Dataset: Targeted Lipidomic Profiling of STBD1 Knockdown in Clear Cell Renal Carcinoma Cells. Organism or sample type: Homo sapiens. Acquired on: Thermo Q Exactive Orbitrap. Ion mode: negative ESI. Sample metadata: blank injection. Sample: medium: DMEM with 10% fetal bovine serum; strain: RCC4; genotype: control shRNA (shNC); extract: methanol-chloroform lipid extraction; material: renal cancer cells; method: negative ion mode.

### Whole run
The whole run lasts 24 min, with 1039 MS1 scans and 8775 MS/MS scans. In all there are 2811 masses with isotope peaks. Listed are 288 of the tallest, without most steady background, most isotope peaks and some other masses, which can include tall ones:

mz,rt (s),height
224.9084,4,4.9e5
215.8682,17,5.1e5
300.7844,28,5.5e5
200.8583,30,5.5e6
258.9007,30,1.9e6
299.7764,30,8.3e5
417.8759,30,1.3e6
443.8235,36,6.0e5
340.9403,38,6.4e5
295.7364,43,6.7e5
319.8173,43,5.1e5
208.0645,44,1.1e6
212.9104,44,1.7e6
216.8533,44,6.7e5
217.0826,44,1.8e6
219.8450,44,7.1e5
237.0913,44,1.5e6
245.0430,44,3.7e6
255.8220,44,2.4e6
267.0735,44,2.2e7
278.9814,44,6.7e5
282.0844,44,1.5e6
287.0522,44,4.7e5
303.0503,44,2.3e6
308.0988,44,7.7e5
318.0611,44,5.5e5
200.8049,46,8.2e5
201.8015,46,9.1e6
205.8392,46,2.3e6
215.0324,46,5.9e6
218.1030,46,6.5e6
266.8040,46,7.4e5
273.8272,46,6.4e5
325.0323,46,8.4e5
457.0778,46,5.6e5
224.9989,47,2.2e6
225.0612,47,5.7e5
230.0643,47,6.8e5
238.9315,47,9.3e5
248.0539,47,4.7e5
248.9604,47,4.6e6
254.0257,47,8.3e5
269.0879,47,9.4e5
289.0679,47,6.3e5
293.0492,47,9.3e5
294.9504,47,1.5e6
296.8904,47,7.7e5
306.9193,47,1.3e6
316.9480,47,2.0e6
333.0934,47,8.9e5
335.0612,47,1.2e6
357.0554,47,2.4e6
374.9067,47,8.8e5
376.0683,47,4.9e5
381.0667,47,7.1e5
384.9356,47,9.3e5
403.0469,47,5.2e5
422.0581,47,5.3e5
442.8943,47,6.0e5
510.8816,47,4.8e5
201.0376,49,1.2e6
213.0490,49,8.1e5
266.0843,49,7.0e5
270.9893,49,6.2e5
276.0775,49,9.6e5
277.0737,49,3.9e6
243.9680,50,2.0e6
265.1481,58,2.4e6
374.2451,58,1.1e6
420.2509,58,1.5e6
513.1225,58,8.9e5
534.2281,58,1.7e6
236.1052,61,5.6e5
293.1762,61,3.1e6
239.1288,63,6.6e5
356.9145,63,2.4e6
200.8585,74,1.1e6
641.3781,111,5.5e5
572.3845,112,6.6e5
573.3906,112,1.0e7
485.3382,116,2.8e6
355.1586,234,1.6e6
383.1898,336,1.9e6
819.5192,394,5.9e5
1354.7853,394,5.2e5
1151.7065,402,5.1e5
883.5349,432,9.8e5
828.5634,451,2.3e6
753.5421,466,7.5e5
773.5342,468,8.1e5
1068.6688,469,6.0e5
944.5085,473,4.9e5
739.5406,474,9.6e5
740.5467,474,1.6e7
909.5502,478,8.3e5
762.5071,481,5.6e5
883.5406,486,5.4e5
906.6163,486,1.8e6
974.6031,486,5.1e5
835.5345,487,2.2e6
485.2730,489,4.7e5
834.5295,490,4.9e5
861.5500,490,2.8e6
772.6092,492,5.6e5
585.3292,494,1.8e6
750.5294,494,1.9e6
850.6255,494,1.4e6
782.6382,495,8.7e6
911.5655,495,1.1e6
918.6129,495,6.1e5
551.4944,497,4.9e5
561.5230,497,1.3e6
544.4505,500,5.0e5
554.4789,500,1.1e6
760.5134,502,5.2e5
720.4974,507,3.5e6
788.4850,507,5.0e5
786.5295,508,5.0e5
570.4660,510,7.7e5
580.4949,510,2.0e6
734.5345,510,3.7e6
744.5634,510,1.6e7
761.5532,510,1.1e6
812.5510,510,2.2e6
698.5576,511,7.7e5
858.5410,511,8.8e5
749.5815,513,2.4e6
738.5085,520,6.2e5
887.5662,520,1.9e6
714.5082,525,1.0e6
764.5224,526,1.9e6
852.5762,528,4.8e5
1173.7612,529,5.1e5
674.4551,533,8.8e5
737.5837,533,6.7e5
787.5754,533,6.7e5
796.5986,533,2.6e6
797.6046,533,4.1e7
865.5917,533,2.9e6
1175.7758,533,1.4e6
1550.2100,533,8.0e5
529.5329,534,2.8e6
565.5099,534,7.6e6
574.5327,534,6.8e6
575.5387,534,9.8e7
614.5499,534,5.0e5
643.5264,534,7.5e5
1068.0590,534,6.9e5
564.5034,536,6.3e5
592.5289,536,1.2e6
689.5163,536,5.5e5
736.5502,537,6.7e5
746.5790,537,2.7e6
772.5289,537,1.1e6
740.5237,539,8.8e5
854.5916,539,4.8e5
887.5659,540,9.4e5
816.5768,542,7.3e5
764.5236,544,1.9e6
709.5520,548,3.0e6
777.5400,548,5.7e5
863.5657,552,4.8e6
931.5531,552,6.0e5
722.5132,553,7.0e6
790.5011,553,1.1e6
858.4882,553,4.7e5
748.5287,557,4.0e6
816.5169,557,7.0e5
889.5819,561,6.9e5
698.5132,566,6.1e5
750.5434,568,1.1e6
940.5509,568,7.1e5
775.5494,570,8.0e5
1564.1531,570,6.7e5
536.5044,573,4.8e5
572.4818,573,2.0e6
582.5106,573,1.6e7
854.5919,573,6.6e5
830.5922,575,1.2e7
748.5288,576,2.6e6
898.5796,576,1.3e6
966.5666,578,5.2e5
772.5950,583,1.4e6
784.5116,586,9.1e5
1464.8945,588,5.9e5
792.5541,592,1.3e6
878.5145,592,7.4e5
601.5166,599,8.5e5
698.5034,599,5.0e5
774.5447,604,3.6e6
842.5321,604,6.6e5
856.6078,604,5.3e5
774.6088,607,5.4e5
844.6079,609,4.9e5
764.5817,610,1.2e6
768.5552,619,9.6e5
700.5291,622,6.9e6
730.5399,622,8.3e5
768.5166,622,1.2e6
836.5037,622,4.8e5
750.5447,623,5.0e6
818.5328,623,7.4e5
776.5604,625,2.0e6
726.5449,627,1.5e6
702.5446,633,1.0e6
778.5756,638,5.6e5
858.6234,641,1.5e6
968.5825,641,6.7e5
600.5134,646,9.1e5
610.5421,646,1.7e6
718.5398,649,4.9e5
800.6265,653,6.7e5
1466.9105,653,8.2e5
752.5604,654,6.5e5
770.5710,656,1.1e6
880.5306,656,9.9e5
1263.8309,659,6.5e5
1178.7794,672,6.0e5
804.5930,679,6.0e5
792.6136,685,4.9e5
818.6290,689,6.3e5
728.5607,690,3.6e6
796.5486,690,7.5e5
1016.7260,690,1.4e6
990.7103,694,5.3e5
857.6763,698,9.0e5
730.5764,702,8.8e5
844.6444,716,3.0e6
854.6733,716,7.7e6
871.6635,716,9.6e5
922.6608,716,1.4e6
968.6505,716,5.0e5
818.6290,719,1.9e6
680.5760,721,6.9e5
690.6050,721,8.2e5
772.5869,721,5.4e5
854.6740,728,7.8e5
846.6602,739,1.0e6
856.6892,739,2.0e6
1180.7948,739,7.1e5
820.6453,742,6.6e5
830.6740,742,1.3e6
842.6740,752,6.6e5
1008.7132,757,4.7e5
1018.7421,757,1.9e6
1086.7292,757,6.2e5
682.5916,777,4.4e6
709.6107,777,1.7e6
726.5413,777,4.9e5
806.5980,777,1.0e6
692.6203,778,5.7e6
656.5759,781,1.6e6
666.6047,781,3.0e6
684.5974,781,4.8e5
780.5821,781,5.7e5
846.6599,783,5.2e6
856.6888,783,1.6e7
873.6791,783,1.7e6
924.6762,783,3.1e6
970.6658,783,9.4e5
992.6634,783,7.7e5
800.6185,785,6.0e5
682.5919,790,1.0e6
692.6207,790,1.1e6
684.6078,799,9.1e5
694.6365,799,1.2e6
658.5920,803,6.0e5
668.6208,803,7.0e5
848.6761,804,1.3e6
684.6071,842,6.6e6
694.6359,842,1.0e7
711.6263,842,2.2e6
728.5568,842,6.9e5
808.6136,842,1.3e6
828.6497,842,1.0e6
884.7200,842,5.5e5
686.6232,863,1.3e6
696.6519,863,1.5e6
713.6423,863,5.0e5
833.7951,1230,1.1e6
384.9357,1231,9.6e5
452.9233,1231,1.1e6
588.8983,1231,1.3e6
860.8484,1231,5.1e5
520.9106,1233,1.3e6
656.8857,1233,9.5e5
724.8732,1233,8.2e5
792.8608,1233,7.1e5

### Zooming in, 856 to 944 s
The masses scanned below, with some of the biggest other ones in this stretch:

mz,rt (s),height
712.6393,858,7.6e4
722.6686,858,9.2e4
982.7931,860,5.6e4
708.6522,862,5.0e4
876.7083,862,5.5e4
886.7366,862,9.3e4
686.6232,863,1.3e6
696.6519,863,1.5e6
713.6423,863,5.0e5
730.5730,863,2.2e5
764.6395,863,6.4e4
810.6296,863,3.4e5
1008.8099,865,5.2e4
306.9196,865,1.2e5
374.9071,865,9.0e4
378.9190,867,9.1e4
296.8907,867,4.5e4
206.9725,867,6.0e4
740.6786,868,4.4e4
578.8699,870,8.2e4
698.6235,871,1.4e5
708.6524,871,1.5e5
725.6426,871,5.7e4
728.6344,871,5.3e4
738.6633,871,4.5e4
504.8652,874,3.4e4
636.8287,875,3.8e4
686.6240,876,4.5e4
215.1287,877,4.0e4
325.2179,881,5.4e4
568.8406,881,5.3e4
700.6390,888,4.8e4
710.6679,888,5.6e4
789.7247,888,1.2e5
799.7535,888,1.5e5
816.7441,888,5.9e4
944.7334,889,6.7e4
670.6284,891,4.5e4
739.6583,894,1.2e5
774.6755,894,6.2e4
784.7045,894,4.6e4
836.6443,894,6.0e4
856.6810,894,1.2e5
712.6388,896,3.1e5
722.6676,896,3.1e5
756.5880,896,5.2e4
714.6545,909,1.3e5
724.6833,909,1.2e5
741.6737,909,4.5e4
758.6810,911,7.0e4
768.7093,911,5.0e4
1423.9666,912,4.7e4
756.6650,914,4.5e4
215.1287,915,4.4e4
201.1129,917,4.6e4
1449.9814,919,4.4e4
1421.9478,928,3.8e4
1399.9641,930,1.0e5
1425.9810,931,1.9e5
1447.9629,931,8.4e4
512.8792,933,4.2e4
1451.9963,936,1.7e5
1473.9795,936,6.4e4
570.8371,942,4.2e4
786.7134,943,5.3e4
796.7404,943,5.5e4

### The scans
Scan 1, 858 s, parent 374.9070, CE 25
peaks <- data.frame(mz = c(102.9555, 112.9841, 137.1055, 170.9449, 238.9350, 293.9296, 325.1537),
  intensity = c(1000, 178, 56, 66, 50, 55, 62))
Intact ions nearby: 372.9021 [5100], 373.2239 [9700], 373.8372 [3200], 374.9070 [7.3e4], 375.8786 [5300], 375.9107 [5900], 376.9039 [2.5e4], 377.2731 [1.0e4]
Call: Probably not a sample metabolite as such: salt cluster ion, C5H5O10ClNa5-.

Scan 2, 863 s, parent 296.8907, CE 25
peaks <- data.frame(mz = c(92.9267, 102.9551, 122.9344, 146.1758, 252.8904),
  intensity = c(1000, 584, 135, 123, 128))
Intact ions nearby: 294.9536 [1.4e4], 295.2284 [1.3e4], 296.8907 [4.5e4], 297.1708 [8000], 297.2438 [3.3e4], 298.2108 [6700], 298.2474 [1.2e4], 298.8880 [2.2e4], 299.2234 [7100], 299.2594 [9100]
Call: Reads as inorganic or metal-containing ion.

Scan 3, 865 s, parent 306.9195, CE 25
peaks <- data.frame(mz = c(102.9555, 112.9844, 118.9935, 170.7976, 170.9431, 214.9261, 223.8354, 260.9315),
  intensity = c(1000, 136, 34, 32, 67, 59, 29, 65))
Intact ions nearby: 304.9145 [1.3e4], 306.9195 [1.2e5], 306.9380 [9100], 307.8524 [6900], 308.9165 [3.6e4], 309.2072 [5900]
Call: Reads as inorganic or metal-containing ion.

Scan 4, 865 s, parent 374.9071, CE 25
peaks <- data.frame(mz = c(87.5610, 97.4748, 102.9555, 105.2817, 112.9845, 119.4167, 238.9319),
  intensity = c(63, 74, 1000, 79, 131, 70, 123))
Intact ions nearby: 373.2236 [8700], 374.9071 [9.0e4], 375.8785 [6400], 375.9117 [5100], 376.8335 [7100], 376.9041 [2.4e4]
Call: Probably not a sample metabolite as such: salt cluster ion, C5H5O10ClNa5-. This scan alone may not settle the call.

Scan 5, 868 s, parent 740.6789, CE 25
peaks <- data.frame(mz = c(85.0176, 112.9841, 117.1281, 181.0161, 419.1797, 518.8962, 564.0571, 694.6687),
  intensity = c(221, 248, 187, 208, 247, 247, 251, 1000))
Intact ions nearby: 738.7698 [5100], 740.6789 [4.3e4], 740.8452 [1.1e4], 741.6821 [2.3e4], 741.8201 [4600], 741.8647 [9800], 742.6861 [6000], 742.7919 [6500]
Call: Ion formula C45H90NO6-; adduct and structure open. This scan alone may not settle the call.

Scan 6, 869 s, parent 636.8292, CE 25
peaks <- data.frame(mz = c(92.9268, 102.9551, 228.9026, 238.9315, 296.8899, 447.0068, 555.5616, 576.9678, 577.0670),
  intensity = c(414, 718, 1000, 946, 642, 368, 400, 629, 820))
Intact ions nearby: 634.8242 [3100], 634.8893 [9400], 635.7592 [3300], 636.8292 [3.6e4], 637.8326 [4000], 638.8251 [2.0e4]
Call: Reads as inorganic or metal-containing ion.

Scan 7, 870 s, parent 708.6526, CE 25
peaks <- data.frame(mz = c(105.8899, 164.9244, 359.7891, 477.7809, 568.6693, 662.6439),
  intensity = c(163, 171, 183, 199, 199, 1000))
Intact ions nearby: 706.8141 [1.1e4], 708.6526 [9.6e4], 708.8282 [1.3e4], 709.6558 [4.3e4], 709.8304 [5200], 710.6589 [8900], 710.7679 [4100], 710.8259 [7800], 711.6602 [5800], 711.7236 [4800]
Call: Ion formula probably C44H86NO5-.
Peak assignments:
  662.6439 C43H84NO3- (loss of CH2O2)

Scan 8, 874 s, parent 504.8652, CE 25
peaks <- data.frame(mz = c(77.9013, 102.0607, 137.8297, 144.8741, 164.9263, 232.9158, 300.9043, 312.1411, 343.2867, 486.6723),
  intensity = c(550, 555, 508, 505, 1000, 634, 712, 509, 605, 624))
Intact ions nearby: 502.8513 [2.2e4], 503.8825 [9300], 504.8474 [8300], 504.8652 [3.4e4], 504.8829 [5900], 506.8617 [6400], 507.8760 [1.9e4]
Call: Reads as inorganic or metal-containing ion.

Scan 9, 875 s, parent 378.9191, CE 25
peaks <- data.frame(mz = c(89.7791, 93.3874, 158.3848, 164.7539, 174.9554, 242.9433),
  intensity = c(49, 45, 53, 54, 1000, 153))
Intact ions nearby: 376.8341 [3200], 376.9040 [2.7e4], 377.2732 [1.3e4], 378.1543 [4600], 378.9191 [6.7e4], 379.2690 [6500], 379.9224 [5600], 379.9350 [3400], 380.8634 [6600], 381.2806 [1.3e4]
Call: Reads as inorganic or metal-containing ion.

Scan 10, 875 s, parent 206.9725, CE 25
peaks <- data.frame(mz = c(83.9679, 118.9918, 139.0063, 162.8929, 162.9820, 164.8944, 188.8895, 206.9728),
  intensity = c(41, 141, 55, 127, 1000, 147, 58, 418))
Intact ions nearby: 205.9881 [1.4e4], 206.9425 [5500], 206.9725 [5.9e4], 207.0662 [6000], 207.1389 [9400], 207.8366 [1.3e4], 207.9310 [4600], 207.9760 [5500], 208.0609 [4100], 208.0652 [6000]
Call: Reads as inorganic or metal-containing ion.

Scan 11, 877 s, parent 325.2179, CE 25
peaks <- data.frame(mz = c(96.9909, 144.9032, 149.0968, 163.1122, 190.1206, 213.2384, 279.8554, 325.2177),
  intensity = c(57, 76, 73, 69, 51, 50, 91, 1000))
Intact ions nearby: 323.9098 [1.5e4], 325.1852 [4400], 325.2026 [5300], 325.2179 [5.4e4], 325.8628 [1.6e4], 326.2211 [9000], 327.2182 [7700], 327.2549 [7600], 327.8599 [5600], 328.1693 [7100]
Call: Ion formula C22H29O2-; adduct and structure open. This scan alone may not settle the call.

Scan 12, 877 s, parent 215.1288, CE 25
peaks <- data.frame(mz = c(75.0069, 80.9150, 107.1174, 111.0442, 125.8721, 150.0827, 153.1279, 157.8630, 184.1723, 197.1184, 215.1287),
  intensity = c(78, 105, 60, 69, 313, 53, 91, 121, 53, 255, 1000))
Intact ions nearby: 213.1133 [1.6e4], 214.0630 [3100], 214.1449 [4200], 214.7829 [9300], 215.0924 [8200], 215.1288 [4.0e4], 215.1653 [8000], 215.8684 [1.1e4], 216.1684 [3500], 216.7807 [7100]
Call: C11H19O4-; most likely C11H20O4 as [M-H]-. No structure assigned.

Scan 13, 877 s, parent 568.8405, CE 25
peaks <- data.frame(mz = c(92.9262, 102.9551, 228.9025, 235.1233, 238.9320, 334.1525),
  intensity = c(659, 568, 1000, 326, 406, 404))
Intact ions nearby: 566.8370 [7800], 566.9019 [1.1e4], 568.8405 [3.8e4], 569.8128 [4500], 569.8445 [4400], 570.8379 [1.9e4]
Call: Reads as inorganic or metal-containing ion.

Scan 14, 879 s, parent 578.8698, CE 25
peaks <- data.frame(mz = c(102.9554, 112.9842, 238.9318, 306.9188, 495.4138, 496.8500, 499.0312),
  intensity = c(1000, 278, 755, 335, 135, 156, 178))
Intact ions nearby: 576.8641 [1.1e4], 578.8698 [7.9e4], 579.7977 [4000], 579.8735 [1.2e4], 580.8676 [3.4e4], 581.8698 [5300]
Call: Reads as inorganic or metal-containing ion.

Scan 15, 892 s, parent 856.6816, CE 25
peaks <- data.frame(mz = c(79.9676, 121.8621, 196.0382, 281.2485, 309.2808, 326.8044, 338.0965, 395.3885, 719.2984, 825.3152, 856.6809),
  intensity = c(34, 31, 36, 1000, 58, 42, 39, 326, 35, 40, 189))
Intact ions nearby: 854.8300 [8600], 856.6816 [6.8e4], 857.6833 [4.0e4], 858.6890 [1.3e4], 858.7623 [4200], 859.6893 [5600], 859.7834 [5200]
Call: PE 18:1_26:0, C49H96NO8P, [M-H]-; phosphatidylethanolamine by its class-specific fragments.
Peak assignments:
  281.2485 C18H33O2-
  309.2808 C20H37O2-
  395.3885 C26H51O2-
  856.6809 precursor

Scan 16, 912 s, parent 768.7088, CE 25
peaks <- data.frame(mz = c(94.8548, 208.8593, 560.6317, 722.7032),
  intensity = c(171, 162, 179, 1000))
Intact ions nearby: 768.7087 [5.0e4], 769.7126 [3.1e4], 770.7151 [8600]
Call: Ion formula C47H94NO6-; adduct and structure open.
Peak assignments:
  722.7032 C46H92NO4- (loss of CH2O2)

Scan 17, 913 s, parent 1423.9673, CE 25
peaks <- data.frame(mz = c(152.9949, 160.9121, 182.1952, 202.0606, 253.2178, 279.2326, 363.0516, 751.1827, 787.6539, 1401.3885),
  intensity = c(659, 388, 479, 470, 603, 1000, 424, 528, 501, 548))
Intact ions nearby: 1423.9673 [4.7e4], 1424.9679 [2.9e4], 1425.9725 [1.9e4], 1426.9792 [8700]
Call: C79H141O17P2-; most likely C79H142O17P2 as [M-H]-. No structure assigned. Class: Glycerophospholipids. This scan alone may not settle the call.
Peak assignments:
  152.9949 C3H6O5P-
  253.2178 C16H29O2-
  279.2326 C18H31O2-
  363.0516 C20H11O7-

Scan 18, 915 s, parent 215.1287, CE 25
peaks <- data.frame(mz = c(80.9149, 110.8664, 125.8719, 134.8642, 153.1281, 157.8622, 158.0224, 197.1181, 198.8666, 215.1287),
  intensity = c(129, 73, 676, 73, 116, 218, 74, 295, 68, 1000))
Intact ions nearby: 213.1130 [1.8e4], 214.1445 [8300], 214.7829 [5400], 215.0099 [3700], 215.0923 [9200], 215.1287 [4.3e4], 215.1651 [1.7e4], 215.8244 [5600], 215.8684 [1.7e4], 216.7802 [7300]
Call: C11H19O4-; most likely C11H20O4 as [M-H]-. No structure assigned.

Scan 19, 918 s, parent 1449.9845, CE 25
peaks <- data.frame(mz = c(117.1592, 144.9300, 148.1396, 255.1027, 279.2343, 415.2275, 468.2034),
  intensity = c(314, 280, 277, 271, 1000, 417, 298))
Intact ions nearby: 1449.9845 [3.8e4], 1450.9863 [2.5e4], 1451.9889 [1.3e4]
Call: Ion formula probably C81H143O17P2-. This scan alone may not settle the call.

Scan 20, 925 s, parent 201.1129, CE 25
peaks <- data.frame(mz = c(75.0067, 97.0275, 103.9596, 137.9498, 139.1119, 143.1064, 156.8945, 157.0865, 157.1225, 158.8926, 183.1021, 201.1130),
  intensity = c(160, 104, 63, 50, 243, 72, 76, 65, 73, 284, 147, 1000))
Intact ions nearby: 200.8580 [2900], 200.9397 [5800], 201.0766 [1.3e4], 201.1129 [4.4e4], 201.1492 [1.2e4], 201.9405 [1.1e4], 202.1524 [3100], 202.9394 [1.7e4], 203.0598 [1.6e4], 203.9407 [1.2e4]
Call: Ion formula probably C10H17O4-. This scan alone may not settle the call.

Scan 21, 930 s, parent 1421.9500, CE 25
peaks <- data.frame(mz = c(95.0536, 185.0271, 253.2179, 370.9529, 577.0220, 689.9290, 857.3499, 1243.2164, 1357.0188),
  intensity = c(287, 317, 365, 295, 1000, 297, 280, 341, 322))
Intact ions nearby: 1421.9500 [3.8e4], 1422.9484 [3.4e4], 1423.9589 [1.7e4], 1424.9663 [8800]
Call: Ion formula probably C77H140NaO17P2-. Another ion of the same compound would help confirm this. Some main peaks are unassigned, so the spectrum may be mixed.

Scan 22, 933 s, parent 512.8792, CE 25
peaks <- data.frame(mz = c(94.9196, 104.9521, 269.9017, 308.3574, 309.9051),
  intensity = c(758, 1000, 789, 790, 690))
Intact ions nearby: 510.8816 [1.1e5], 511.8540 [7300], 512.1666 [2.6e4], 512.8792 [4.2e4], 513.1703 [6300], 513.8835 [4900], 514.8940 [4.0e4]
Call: Reads as inorganic or metal-containing ion.

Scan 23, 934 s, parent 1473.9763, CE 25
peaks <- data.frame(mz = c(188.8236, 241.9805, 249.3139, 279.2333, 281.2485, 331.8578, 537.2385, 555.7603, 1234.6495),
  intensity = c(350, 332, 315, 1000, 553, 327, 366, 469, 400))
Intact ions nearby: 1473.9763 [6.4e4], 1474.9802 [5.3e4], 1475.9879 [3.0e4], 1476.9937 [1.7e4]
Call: Ion formula probably C81H144NaO17P2-. Another ion of the same compound would help confirm this. Some main peaks are unassigned, so the spectrum may be mixed.

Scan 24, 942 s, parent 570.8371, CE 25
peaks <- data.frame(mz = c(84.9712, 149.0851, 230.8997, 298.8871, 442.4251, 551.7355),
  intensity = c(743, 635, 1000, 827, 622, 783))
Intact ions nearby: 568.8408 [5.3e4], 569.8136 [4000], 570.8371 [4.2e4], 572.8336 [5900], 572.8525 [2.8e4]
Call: Reads as inorganic or metal-containing ion.

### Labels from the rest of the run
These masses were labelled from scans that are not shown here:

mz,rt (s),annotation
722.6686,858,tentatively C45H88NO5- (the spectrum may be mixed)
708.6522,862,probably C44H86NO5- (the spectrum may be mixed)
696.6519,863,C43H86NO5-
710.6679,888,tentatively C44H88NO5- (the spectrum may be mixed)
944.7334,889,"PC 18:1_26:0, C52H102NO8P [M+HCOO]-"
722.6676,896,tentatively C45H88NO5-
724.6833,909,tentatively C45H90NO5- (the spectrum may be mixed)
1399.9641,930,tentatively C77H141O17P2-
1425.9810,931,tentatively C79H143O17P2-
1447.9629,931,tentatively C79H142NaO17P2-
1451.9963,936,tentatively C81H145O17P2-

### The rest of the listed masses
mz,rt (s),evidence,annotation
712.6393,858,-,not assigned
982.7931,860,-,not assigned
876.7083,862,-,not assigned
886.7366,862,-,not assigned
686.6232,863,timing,probably [M+Cl]- of the molecule that gives 696.6519 (C42H85NO3)
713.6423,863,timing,probably [M+NO3]- of the molecule that gives 696.6519 (C42H85NO3)
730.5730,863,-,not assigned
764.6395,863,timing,probably [M+HCOO+HCOONa]- of the molecule that gives 696.6519 (C42H85NO3)
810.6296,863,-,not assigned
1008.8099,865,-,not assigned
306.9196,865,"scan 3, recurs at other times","probably an inorganic or metal-containing ion (perhaps background, or a peak's tail)"
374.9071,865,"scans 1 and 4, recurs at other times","probably a salt cluster ion (perhaps background, or a peak's tail)"
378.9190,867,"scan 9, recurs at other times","probably an inorganic or metal-containing ion (perhaps background, or a peak's tail)"
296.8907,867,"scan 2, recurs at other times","probably an inorganic or metal-containing ion (perhaps background, or a peak's tail)"
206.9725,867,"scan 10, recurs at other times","probably an inorganic or metal-containing ion (perhaps background, or a peak's tail)"
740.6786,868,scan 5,probably C45H90NO6-
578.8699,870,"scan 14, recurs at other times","probably an inorganic or metal-containing ion (perhaps background, or a peak's tail)"
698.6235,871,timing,probably [M+Cl]- of the molecule that gives 708.6524 (tentatively C43H85NO3)
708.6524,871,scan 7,"tentatively C44H86NO5-, which with 698.6235 and 725.6426 fits [M+HCOO]- of C43H85NO3"
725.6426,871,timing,probably [M+NO3]- of the molecule that gives 708.6524 (tentatively C43H85NO3)
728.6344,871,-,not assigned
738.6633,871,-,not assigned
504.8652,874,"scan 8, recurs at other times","probably an inorganic or metal-containing ion (perhaps background, or a peak's tail)"
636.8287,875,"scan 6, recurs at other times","probably an inorganic or metal-containing ion (perhaps background, or a peak's tail)"
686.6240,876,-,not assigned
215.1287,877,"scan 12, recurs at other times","probably C11H20O4 [M-H]- (perhaps background, or a peak's tail)"
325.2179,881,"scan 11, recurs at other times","probably C22H29O2- (perhaps background, or a peak's tail)"
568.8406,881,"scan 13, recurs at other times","probably an inorganic or metal-containing ion (perhaps background, or a peak's tail)"
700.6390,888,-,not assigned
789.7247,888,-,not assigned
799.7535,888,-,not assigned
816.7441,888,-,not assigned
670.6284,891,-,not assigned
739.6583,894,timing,probably [M+NO3]- of the molecule that gives 722.6676 (tentatively C44H87NO3)
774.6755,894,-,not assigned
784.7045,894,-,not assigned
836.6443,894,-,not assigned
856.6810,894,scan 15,"PE 18:1_26:0, C49H96NO8P [M-H]-"
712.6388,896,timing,probably [M+Cl]- of the molecule that gives 722.6676 (tentatively C44H87NO3)
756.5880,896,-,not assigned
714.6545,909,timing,probably [M+Cl]- of the molecule that gives 724.6833 (tentatively C44H89NO3)
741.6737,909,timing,probably [M+NO3]- of the molecule that gives 724.6833 (tentatively C44H89NO3)
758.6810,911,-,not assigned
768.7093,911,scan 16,C47H94NO6-
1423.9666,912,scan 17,probably C79H142O17P2 [M-H]-
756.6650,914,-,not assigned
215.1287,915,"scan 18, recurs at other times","probably C11H20O4 [M-H]- (perhaps background, or a peak's tail)"
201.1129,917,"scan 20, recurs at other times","tentatively C10H17O4- (perhaps background, or a peak's tail)"
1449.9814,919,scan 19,tentatively C81H143O17P2-
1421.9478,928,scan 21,tentatively C77H140NaO17P2- (the spectrum may be mixed)
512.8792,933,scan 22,probably an inorganic or metal-containing ion
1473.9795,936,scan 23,tentatively C81H144NaO17P2- (the spectrum may be mixed)
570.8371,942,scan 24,probably an inorganic or metal-containing ion
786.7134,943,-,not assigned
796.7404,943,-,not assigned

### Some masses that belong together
- At 863 s, 4 masses probably come from one molecule, C42H85NO3: 696.6519 [M+HCOO]-, 686.6232 [M+Cl]-, 713.6423 [M+NO3]- and 764.6395 [M+HCOO+HCOONa]-.
- At 871 s, 3 masses probably come from one molecule, C43H85NO3: 708.6524 [M+HCOO]-, 698.6235 [M+Cl]- and 725.6426 [M+NO3]-.
- At 896 s, 3 masses probably come from one molecule, C44H87NO3: 722.6676 [M+HCOO]-, 712.6388 [M+Cl]- and 739.6583 [M+NO3]-.
- At 909 s, 3 masses probably come from one molecule, C44H89NO3: 724.6833 [M+HCOO]-, 714.6545 [M+Cl]- and 741.6737 [M+NO3]-.